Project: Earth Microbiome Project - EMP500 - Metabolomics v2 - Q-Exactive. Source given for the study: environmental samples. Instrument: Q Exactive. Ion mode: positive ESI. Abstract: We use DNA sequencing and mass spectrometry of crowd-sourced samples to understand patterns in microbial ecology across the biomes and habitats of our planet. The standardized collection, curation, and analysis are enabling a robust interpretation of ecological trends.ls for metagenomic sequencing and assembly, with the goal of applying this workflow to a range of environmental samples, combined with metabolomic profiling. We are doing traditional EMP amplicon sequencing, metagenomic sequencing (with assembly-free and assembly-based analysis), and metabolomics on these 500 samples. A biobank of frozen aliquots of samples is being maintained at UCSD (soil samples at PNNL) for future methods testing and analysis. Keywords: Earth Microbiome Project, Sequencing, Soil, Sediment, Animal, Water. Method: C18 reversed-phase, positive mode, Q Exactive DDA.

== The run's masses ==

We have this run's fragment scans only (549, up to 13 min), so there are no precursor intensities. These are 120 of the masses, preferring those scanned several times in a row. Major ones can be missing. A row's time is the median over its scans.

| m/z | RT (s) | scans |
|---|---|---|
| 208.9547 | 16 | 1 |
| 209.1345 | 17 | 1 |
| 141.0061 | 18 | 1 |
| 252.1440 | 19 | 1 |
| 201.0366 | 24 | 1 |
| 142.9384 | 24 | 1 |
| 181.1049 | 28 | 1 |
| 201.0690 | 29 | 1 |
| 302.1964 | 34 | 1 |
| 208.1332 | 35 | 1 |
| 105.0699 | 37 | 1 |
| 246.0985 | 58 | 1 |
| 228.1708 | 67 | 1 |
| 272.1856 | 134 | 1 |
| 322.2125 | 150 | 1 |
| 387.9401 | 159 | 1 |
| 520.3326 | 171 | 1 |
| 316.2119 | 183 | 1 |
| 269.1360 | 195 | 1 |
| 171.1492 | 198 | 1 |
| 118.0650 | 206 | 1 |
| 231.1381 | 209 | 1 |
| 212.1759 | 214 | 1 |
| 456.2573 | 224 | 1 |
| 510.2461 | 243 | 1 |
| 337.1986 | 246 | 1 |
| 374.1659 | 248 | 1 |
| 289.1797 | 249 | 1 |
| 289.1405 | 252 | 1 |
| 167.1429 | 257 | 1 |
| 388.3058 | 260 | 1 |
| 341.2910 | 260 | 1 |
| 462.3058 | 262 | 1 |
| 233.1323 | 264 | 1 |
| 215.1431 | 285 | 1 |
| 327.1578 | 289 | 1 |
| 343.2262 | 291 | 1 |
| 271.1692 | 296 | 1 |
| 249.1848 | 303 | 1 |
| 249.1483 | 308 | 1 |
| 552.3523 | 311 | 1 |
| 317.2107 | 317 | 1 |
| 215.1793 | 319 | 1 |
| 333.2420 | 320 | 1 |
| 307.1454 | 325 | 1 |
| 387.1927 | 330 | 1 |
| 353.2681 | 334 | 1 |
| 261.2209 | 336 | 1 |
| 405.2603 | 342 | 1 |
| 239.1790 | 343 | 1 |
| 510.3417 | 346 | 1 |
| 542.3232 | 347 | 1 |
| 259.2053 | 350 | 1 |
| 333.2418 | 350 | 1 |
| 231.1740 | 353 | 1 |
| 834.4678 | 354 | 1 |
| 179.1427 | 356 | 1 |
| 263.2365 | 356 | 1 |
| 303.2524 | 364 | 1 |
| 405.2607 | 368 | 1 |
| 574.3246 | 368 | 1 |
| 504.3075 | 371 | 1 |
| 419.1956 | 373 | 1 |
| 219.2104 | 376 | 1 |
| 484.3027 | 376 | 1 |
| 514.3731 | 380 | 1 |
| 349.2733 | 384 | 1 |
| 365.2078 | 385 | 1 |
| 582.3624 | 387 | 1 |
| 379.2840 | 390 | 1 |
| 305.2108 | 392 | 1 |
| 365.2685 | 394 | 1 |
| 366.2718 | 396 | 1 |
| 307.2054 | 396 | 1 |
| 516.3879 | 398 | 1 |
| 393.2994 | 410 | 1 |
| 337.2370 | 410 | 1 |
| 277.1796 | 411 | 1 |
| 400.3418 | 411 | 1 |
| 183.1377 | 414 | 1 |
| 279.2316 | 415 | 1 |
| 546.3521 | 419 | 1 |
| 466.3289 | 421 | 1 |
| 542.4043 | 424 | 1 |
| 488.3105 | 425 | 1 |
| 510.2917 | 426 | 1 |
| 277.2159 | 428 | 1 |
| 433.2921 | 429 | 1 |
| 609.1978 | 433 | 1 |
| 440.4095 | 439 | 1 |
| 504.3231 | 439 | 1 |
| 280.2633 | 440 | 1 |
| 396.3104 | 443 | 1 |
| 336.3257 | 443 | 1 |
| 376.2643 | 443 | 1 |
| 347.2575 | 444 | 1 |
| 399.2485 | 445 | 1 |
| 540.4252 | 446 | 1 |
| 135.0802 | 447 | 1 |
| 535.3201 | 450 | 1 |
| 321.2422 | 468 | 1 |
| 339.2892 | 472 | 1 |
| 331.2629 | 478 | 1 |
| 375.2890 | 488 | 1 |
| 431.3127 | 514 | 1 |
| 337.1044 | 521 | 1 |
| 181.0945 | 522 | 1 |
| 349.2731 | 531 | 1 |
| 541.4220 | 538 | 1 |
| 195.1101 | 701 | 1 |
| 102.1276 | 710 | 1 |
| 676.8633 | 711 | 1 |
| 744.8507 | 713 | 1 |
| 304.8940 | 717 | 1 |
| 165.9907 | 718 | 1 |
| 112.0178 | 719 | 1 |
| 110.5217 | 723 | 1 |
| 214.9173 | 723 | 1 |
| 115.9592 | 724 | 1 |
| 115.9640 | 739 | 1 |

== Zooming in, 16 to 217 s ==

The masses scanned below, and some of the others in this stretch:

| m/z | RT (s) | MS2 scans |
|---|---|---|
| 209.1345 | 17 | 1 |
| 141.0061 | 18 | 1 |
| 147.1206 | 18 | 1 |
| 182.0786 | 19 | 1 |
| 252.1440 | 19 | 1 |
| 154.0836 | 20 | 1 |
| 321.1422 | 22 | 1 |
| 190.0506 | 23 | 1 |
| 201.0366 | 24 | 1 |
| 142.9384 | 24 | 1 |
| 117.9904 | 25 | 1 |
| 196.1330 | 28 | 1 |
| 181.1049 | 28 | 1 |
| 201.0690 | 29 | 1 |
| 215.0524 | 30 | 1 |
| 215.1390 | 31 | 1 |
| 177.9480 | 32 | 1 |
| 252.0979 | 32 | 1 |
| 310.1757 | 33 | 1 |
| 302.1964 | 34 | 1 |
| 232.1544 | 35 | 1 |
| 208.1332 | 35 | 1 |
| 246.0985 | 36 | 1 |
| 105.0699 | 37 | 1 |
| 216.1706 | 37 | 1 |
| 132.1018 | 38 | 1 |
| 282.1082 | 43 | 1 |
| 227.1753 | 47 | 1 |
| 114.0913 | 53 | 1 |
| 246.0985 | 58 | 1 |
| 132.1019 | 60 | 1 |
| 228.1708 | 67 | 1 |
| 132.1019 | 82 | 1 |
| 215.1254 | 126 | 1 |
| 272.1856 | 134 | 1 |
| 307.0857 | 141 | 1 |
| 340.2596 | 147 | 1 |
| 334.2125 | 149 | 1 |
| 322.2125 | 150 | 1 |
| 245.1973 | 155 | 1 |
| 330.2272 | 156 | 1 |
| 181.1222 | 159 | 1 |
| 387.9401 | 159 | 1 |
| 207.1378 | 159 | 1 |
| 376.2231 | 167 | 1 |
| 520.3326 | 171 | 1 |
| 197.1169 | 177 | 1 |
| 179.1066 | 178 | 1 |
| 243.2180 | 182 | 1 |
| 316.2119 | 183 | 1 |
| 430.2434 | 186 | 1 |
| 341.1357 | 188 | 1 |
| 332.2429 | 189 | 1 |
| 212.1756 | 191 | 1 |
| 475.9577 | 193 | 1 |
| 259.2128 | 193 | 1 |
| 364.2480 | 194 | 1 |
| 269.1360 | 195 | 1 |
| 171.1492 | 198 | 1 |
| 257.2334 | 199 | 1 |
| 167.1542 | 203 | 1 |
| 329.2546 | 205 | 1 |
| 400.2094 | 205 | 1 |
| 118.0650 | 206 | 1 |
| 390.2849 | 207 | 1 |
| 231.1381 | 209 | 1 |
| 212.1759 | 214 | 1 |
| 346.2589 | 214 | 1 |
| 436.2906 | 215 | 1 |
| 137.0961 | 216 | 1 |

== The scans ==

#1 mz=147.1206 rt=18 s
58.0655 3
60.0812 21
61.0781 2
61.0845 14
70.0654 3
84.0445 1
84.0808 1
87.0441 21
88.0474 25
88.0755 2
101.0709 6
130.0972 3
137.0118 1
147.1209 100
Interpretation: The ion is C7H16NO2+. The selected precursor is its M+1 isotope peak.

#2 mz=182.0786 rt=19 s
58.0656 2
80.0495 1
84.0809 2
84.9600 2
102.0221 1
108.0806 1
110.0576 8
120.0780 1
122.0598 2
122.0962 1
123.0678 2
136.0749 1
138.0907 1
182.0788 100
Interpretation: C7H13NNaO3+; most likely C7H13NO3 as [M+Na]+. No structure assigned. Likely class: Carboxylic acids and derivatives.
Peak assignments:
- 58.0656 C3H8N+
- 80.0495 C5H6N+
- 84.0809 C5H10N+ (loss of C2H3NaO3)
- 108.0806 C7H10N+
- 110.0576 C4H9NNaO+ (loss of C3H4O2)
- 120.0780 C6H11NNa+ (loss of CH2O3)
- 122.0598 C7H8NO+
- 123.0678 C7H9NO+•
- 182.0788 C7H13NNaO3+ (precursor)

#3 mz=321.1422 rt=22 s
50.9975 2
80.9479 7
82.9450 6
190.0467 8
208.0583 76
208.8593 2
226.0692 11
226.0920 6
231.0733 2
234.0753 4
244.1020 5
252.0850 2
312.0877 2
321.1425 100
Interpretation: Best ion formula, uncertain: C14H22N2NaO5+. Another ion of the same compound would help confirm this.
Peak assignments:
- 190.0467 C8H9NNaO3+
- 208.0583 C8H11NNaO4+
- 226.0692 C8H13NNaO5+ (loss of C6H9N)
- 234.0753 C12H12NO4+
- 321.1425 C14H22N2NaO5+ (precursor)

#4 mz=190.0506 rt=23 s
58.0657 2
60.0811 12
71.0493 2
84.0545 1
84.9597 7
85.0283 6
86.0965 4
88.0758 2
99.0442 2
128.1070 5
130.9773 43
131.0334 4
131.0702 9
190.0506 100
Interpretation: Best ion formula, uncertain: C5H13NNaO3S+. This scan alone may not settle the call.
Candidates for C5H13NO3S [M+Na]+, with the chance of each:
- trimethyl(2-sulfoethyl)azanium, C[N+](C)(C)CCS(=O)(=O)[O-] (0.22)
- trimethyl(2-sulfinooxyethyl)azanium, C[N+](C)(C)CCOS(=O)[O-] (0.04)
- not listed (0.74)
Peak assignments:
- 58.0657 C3H8N+
- 60.0811 C3H10N+
- 85.0283 C4H5O2+
- 86.0965 C5H12N+
- 99.0442 C5H7O2+
- 130.9773 C2H4NaO3S+ (loss of C3H9N)
- 190.0506 C5H13NNaO3S+ (precursor)

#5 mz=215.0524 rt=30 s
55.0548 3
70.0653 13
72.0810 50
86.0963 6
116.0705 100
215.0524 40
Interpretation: Unknown.

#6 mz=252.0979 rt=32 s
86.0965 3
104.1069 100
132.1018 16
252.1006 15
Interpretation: Level 4: C11H13N3O4 | [M+H]+.

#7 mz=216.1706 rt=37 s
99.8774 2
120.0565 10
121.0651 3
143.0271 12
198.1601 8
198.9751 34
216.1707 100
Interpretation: Best ion formula, uncertain: C10H22N3O2+. Another ion of the same compound would help confirm this.

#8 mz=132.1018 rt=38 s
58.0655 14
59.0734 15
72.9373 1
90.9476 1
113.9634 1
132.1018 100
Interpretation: The ion is C6H14NO2+.
Candidates, with the chance of each:
- Alanine betaine, CC(C(=O)[O-])[N+](C)(C)C as [M+H]+ (0.38)
- Beta-alanine betaine, C[N+](C)(C)CCC(=O)[O-] as [M+H]+ (0.05)
- (3-hydroxy-2-oxopropyl)-trimethylazanium, C[N+](C)(C)CC(=O)CO as [M]+ (0.05)
- (1-hydroxy-2-oxopropyl)-trimethylazanium, CC(=O)C(O)[N+](C)(C)C as [M]+ (0.04)
- not listed (0.48)
Peak assignments:
- 58.0655 C3H8N+ (loss of C3H6O2)
- 132.1018 C6H14NO2+ (precursor)

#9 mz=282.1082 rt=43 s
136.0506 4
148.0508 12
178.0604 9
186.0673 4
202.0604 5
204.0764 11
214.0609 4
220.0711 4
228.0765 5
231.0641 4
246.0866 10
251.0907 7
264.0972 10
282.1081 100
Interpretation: C12H16N3O5+; most likely C12H15N3O5 as [M+H]+. No structure assigned.
Candidates for C12H15N3O5 [M+H]+, with the chance of each:
- COC1C(c2coc3c(N)ncnc23)OC(CO)C1O (0.18)
- CC1(O)C(c2coc3c(N)ncnc23)OC(CO)C1O (0.09)
- COC1C(c2nc(N)c3occc3n2)OC(CO)C1O (0.03)
- not listed (0.70)
Peak assignments:
- 136.0506 C6H6N3O+
- 148.0508 C7H6N3O+
- 178.0604 C8H8N3O2+
- 202.0604 C10H8N3O2+
- 204.0764 C10H10N3O2+ (loss of C2H6O3)
- 214.0609 C11H8N3O2+
- 220.0711 C10H10N3O3+ (loss of C2H6O2)
- 228.0765 C12H10N3O2+ (loss of 3 H2O)
- 231.0641 C11H9N3O3+•
- 246.0866 C12H12N3O3+ (loss of 2 H2O)
- 251.0907 C11H13N3O4+•
- 264.0972 C12H14N3O4+ (loss of H2O)
- 282.1081 C12H16N3O5+ (precursor)

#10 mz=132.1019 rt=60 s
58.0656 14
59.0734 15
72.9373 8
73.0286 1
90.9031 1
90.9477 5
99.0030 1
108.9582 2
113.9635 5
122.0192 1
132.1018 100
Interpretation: The ion is C6H14NO2+.
Candidates, with the chance of each:
- Alanine betaine, CC(C(=O)[O-])[N+](C)(C)C as [M+H]+ (0.37)
- Beta-alanine betaine, C[N+](C)(C)CCC(=O)[O-] as [M+H]+ (0.05)
- (3-hydroxy-2-oxopropyl)-trimethylazanium, C[N+](C)(C)CC(=O)CO as [M]+ (0.05)
- (1-hydroxy-2-oxopropyl)-trimethylazanium, CC(=O)C(O)[N+](C)(C)C as [M]+ (0.04)
- not listed (0.49)
Peak assignments:
- 58.0656 C3H8N+ (loss of C3H6O2)
- 132.1018 C6H14NO2+ (precursor)

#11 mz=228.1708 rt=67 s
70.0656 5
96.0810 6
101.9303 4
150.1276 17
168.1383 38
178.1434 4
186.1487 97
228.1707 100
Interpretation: Best ion formula, uncertain: C11H22N3O2+.
Peak assignments:
- 70.0656 C4H8N+
- 96.0810 C6H10N+
- 150.1276 C10H16N+ (loss of CH6N2O2)
- 168.1383 C10H18NO+ (loss of CH4N2O)
- 186.1487 C10H20NO2+ (loss of CH2N2)
- 228.1707 C11H22N3O2+ (precursor)

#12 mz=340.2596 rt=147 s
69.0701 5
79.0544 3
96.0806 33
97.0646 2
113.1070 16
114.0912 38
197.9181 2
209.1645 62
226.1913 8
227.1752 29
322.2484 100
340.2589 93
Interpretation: Likely O=C1CCCCCNC(=O)CCCCCNC(=O)CCCCCN1 (C18H33N3O3, [M+H]+). Likely class: Lactams.
Candidates for C18H33N3O3 [M+H]+, with the chance of each:
- O=C1CCCCCNC(=O)CCCCCNC(=O)CCCCCN1 (0.75)
- not listed (0.25)
Peak assignments:
- 69.0701 C5H9+
- 96.0806 C6H10N+
- 113.1070 C6H13N2+
- 114.0912 C6H12NO+
- 209.1645 C12H21N2O+
- 226.1913 C12H24N3O+
- 227.1752 C12H23N2O2+
- 322.2484 C18H32N3O2+ (loss of H2O)
- 340.2589 C18H34N3O3+ (precursor)

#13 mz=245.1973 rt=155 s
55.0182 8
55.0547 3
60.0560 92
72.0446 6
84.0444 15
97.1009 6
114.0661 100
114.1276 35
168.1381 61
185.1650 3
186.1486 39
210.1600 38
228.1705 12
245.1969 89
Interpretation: C11H25N4O2+; most likely C11H24N4O2 as [M+H]+. No structure assigned. Likely class: Carboxylic acids and derivatives.
Peak assignments:
- 55.0182 C3H3O+
- 72.0446 C3H6NO+
- 84.0444 C4H6NO+
- 97.1009 C7H13+
- 114.0661 C4H8N3O+
- 114.1276 C7H16N+
- 168.1381 C10H18NO+ (loss of CH7N3O)
- 186.1486 C10H20NO2+ (loss of CH5N3)
- 210.1600 C11H20N3O+ (loss of H2O + NH3)
- 228.1705 C11H22N3O2+ (loss of NH3)
- 245.1969 C11H25N4O2+ (precursor)

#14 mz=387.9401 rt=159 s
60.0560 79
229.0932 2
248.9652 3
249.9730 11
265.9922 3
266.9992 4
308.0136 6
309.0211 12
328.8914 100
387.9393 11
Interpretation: C11H12Br2N5O+; most likely C11H11Br2N5O as [M+H]+. No structure assigned. Likely class: Carboxylic acids and derivatives.
Candidates for C11H11Br2N5O [M+H]+, with the chance of each:
- cylindradine A, NC1=NC2c3[nH]c(Br)c(Br)c3C(=O)N3CCCC23N1 (0.17)
- Dibromoisophakellin, N=C1NC2c3c([nH]c(Br)c3Br)C(=O)N3CCCC23N1 (0.13)
- Dibromophakellin - CASMI2016 Category 1 - Challenge 6, NC1=NC2n3c(cc(Br)c3Br)C(=O)N3CCCC23N1 (0.06)
- not listed (0.64)
Peak assignments:
- 249.9730 C8H5BrN5+
- 308.0136 C11H11BrN5O+ (loss of HBr)
- 309.0211 C11H12BrN5O+•
- 328.8914 C10H7Br2N2O+ (loss of CH5N3)
- 387.9393 C11H12Br2N5O+ (precursor)

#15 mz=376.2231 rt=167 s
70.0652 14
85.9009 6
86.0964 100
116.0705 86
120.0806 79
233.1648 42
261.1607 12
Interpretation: Tentatively Leu-Phe-Pro, CC(C)CC(N)C(=O)NC(Cc1ccccc1)C(=O)N1CCCC1C(=O)O or a related isomer (C20H29N3O4, [M+H]+). Likely class: Carboxylic acids and derivatives.
Candidates for C20H29N3O4 [M+H]+, with the chance of each:
- Leu-Phe-Pro, CC(C)CC(N)C(=O)NC(Cc1ccccc1)C(=O)N1CCCC1C(=O)O (0.24)
- Ile-Phe-Pro, CCC(C)C(N)C(=O)NC(Cc1ccccc1)C(=O)N1CCCC1C(=O)O (0.09)
- Phe-Leu-Pro, CC(C)CC(NC(=O)C(N)Cc1ccccc1)C(=O)N1CCCC1C(=O)O (0.04)
- Phe-Ile-Pro, CCC(C)C(NC(=O)C(N)Cc1ccccc1)C(=O)N1CCCC1C(=O)O (0.04)
- not listed (0.59)
Peak assignments:
- 70.0652 C4H8N+
- 86.0964 C5H12N+
- 116.0705 C5H10NO2+
- 120.0806 C8H10N+
- 233.1648 C14H21N2O+

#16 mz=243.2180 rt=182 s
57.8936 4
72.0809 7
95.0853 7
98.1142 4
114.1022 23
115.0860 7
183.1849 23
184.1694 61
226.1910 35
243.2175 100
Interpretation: C12H27N4O+; most likely C12H26N4O as [M+H]+. No structure assigned.
Peak assignments:
- 72.0809 C4H10N+
- 95.0853 C7H11+
- 114.1022 C5H12N3+
- 115.0860 C5H11N2O+
- 183.1849 C11H23N2+ (loss of CH4N2O)
- 184.1694 C11H22NO+ (loss of CH5N3)
- 226.1910 C12H24N3O+ (loss of NH3)
- 243.2175 C12H27N4O+ (precursor)

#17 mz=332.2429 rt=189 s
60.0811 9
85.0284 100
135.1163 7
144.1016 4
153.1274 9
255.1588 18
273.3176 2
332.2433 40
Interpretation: [M+H]+ of CAR 10:0;O, C17H33NO5 (rule-based lipid annotation).
Peak assignments:
- 60.0811 C3H10N+
- 85.0284 C4H5O2+
- 135.1163 C10H15+
- 153.1274 C10H17O+
- 255.1588 C14H23O4+
- 332.2433 C17H34NO5+ (precursor)

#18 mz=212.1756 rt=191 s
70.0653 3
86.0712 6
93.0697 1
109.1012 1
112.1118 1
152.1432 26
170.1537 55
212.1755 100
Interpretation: C11H22N3O+; most likely C11H21N3O as [M+H]+. No structure assigned.
Peak assignments:
- 70.0653 C4H8N+
- 86.0712 C3H8N3+
- 152.1432 C10H18N+ (loss of CH4N2O)
- 170.1537 C10H20NO+ (loss of CH2N2)
- 212.1755 C11H22N3O+ (precursor)

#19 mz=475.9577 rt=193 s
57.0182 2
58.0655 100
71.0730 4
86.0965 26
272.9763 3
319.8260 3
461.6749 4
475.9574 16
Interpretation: Fragments with one fitting formula: 86.0965 C5H12N+, 58.0655 C3H8N+. Often a marker: 86.0965 (leucine or isoleucine immonium); isomers are possible.

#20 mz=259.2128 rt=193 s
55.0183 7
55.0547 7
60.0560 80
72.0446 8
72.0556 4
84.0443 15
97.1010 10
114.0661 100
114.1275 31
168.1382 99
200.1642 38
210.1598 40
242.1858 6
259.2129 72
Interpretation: C12H27N4O2+; most likely C12H26N4O2 as [M+H]+. No structure assigned. Likely class: Carboxylic acids and derivatives.
Peak assignments:
- 55.0183 C3H3O+
- 55.0547 C4H7+
- 72.0446 C3H6NO+
- 84.0443 C4H6NO+
- 97.1010 C7H13+
- 114.0661 C4H8N3O+
- 114.1275 C7H16N+
- 168.1382 C10H18NO+ (loss of C2H9N3O)
- 200.1642 C11H22NO2+ (loss of CH5N3)
- 210.1598 C11H20N3O+
- 242.1858 C12H24N3O2+ (loss of NH3)
- 259.2129 C12H27N4O2+ (precursor)

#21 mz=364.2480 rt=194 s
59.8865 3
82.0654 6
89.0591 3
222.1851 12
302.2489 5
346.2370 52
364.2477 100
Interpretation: The ion is C21H34NO4+.
Candidates for C21H33NO4 [M+H]+, with the chance of each:
- Cardiopetalidine, CCN1CC2(C)CCC(O)C34C5CC6CCC(O)(C5C6O)C(O)(CC23)C14 (0.11)
- CCN1CC2(C)CCC(O)C34C5CC6C(O)CC(O)(C(CC23)C14)C5C6O (0.05)
- not listed (0.84)
Peak assignments:
- 82.0654 C5H8N+
- 222.1851 C14H24NO+
- 346.2370 C21H32NO3+ (loss of H2O)
- 364.2477 C21H34NO4+ (precursor)

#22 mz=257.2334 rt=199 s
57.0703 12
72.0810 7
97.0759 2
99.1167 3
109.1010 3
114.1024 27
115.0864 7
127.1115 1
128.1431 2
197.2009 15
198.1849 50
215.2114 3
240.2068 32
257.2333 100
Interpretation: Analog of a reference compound (CCCCCCC(=O)NCCCCN=C(N)N); mass difference +14.0157, +CH2. (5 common, 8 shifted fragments) That gives C13H28N4O ([M+H]+). Probably one more CH2 (methylated form or homolog); the site is not known.
Peak assignments:
- 57.0703 C4H9+
- 72.0810 C4H10N+
- 97.0759 C5H9N2+
- 99.1167 C7H15+
- 109.1010 C8H13+
- 114.1024 C5H12N3+
- 115.0864 C5H11N2O+
- 127.1115 C8H15O+
- 197.2009 C12H25N2+ (loss of CH4N2O)
- 198.1849 C12H24NO+ (loss of CH5N3)
- 215.2114 C12H27N2O+ (loss of CH2N2)
- 240.2068 C13H26N3O+ (loss of NH3)
- 257.2333 C13H29N4O+ (precursor)

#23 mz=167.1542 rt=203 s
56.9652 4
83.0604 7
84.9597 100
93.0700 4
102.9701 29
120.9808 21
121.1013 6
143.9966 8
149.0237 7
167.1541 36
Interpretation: Fragments with one fitting formula: 121.1013 C9H13+, 83.0604 C4H7N2+.

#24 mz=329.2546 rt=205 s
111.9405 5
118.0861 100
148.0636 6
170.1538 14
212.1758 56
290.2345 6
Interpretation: Formula candidates: C16H33N4O3+ 0.65. Top candidate: [M+H]+ of C16H32N4O3. Assuming C16H33N4O3+: assigned product ions: 212.1758 C11H22N3O+, 170.1538 C10H20NO+, 118.0861 C5H12NO2+.

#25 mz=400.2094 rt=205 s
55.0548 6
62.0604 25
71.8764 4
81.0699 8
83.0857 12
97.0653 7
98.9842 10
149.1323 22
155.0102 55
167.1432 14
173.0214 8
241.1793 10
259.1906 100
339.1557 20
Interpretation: Tentatively the lipid LPE 11:0;O (C16H34NO8P, [M+H]+).
Peak assignments:
- 55.0548 C4H7+
- 62.0604 C2H8NO+
- 81.0699 C6H9+
- 83.0857 C6H11+
- 97.0653 C6H9O+
- 98.9842 H4O4P+
- 149.1323 C11H17+
- 155.0102 C3H8O5P+
- 167.1432 C11H19O+
- 173.0214 C3H10O6P+
- 241.1793 C14H25O3+
- 259.1906 C14H27O4+
- 339.1557 C14H28O7P+ (loss of C2H7NO)

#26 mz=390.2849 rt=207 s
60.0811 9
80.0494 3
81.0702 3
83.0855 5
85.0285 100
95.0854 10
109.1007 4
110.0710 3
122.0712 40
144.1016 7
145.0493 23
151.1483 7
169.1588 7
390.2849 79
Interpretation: Fragments are those of a acylcarnitine. Mass fits CAR 13:0;O2, C20H39NO6, as [M+H]+.
Peak assignments:
- 60.0811 C3H10N+
- 83.0855 C6H11+
- 85.0285 C4H5O2+
- 95.0854 C7H11+
- 144.1016 C7H14NO2+
- 145.0493 C6H9O4+
- 151.1483 C11H19+
- 169.1588 C11H21O+
- 390.2849 C20H40NO6+ (precursor)

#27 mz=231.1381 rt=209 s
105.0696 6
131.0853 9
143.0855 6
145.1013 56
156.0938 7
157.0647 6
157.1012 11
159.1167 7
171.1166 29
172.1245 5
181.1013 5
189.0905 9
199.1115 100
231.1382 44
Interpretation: The ion is C15H19O2+.
Peak assignments:
- 105.0696 C8H9+
- 131.0853 C10H11+
- 143.0855 C11H11+ (loss of C4H8O2)
- 145.1013 C11H13+ (loss of C4H6O2)
- 157.0647 C11H9O+ (loss of C4H10O)
- 157.1012 C12H13+ (loss of C3H6O2)
- 159.1167 C12H15+ (loss of C3H4O2)
- 171.1166 C13H15+ (loss of C2H4O2)
- 181.1013 C14H13+
- 189.0905 C12H13O2+ (loss of C3H6)
- 199.1115 C14H15O+ (loss of CH4O)
- 231.1382 C15H19O2+ (precursor)

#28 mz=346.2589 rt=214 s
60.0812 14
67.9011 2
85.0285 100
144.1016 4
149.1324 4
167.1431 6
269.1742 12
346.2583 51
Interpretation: CAR 11:0;O, C18H35NO5, [M+H]+; acylcarnitine by its class-specific fragments.
Peak assignments:
- 60.0812 C3H10N+
- 85.0285 C4H5O2+
- 149.1324 C11H17+
- 167.1431 C11H19O+
- 269.1742 C15H25O4+
- 346.2583 C18H36NO5+ (precursor)

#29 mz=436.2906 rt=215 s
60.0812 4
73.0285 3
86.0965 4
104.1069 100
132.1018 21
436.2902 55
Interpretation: Fragments with one fitting formula: 132.1018 C6H14NO2+, 104.1069 C5H14NO+. Often a marker: 104.1069 (choline); isomers are possible. Formula candidates: C21H42NO8+ 0.82; C22H46NO3S2+ 0.16.

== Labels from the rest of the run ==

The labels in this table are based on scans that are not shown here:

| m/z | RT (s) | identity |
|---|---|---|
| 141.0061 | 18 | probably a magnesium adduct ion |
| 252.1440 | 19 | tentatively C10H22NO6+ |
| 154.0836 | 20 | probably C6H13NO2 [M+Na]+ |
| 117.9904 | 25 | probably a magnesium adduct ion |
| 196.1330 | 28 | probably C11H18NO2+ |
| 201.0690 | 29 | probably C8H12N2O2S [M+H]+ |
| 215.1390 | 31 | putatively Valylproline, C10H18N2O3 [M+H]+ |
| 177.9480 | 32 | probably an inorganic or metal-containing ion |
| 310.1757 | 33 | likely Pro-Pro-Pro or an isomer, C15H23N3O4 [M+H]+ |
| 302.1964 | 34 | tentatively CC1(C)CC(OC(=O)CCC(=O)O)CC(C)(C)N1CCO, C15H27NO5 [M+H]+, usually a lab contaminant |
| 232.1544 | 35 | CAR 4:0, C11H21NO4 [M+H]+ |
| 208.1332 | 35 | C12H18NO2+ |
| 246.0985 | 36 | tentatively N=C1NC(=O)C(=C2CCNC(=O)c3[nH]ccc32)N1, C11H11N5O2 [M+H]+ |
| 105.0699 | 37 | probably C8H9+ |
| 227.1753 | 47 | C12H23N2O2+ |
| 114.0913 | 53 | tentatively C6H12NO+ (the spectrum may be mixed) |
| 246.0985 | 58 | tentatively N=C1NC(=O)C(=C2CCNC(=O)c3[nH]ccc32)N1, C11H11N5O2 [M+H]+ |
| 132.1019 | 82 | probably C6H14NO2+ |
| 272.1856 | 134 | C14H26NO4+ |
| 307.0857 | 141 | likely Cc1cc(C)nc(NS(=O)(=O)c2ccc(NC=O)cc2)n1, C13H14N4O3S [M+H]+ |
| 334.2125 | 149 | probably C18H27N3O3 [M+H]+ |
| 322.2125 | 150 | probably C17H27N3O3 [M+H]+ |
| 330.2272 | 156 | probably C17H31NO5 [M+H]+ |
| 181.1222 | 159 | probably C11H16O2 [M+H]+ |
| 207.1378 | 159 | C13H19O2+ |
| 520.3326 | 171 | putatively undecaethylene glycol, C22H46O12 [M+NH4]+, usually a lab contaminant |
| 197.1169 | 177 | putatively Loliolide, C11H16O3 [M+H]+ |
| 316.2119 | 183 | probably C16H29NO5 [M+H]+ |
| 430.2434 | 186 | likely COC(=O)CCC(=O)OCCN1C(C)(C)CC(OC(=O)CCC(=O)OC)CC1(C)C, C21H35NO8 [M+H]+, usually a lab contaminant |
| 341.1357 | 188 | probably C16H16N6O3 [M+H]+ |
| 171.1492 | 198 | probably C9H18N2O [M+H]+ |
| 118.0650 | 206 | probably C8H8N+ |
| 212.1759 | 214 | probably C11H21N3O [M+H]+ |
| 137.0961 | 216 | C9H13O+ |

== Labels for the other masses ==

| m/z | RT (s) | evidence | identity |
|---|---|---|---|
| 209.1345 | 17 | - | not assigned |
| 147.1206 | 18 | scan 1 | perhaps an isotope peak of C7H16NO2+ |
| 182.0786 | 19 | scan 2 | probably C7H13NO3 [M+Na]+ |
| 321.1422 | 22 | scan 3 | tentatively C14H22N2NaO5+ |
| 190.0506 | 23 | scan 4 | tentatively C5H13NNaO3S+ |
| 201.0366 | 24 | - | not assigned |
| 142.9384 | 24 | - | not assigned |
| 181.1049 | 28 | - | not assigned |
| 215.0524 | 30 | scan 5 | not assigned |
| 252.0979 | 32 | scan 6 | probably C11H13N3O4 [M+H]+ |
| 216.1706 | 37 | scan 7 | tentatively C10H22N3O2+ |
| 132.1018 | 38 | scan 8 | C6H14NO2+ |
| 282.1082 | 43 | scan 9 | probably C12H15N3O5 [M+H]+ |
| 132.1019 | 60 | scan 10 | C6H14NO2+ |
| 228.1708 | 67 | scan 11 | tentatively C11H22N3O2+ |
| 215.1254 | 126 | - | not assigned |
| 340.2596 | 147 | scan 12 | likely O=C1CCCCCNC(=O)CCCCCNC(=O)CCCCCN1, C18H33N3O3 [M+H]+, usually a lab contaminant |
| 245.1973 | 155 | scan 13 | probably C11H24N4O2 [M+H]+ |
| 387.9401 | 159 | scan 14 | probably C11H11Br2N5O [M+H]+ |
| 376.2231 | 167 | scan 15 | tentatively Leu-Phe-Pro or an isomer, C20H29N3O4 [M+H]+ |
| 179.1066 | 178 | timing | probably [M+H-H2O]+ of the molecule that gives 197.1169 (putatively Loliolide) |
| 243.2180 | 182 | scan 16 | probably C12H26N4O [M+H]+ |
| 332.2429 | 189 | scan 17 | CAR 10:0;O, C17H33NO5 [M+H]+ |
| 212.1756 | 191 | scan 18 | probably C11H21N3O [M+H]+ |
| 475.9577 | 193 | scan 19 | not assigned |
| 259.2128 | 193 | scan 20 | probably C12H26N4O2 [M+H]+ |
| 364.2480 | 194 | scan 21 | C21H34NO4+ |
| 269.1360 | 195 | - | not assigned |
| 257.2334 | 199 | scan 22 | probably C13H28N4O [M+H]+ |
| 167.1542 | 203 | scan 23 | not assigned |
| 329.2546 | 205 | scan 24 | not assigned |
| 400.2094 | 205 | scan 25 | tentatively LPE 11:0;O, C16H34NO8P [M+H]+ |
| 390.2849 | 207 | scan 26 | CAR 13:0;O2, C20H39NO6 [M+H]+ |
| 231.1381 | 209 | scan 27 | C15H19O2+ |
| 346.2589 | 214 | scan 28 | CAR 11:0;O, C18H35NO5 [M+H]+ |
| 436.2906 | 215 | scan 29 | not assigned |

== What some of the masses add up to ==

- At 177 s, 2 masses probably come from one molecule, putatively Loliolide (C11H16O3): 197.1169 [M+H]+ and 179.1066 [M+H-H2O]+.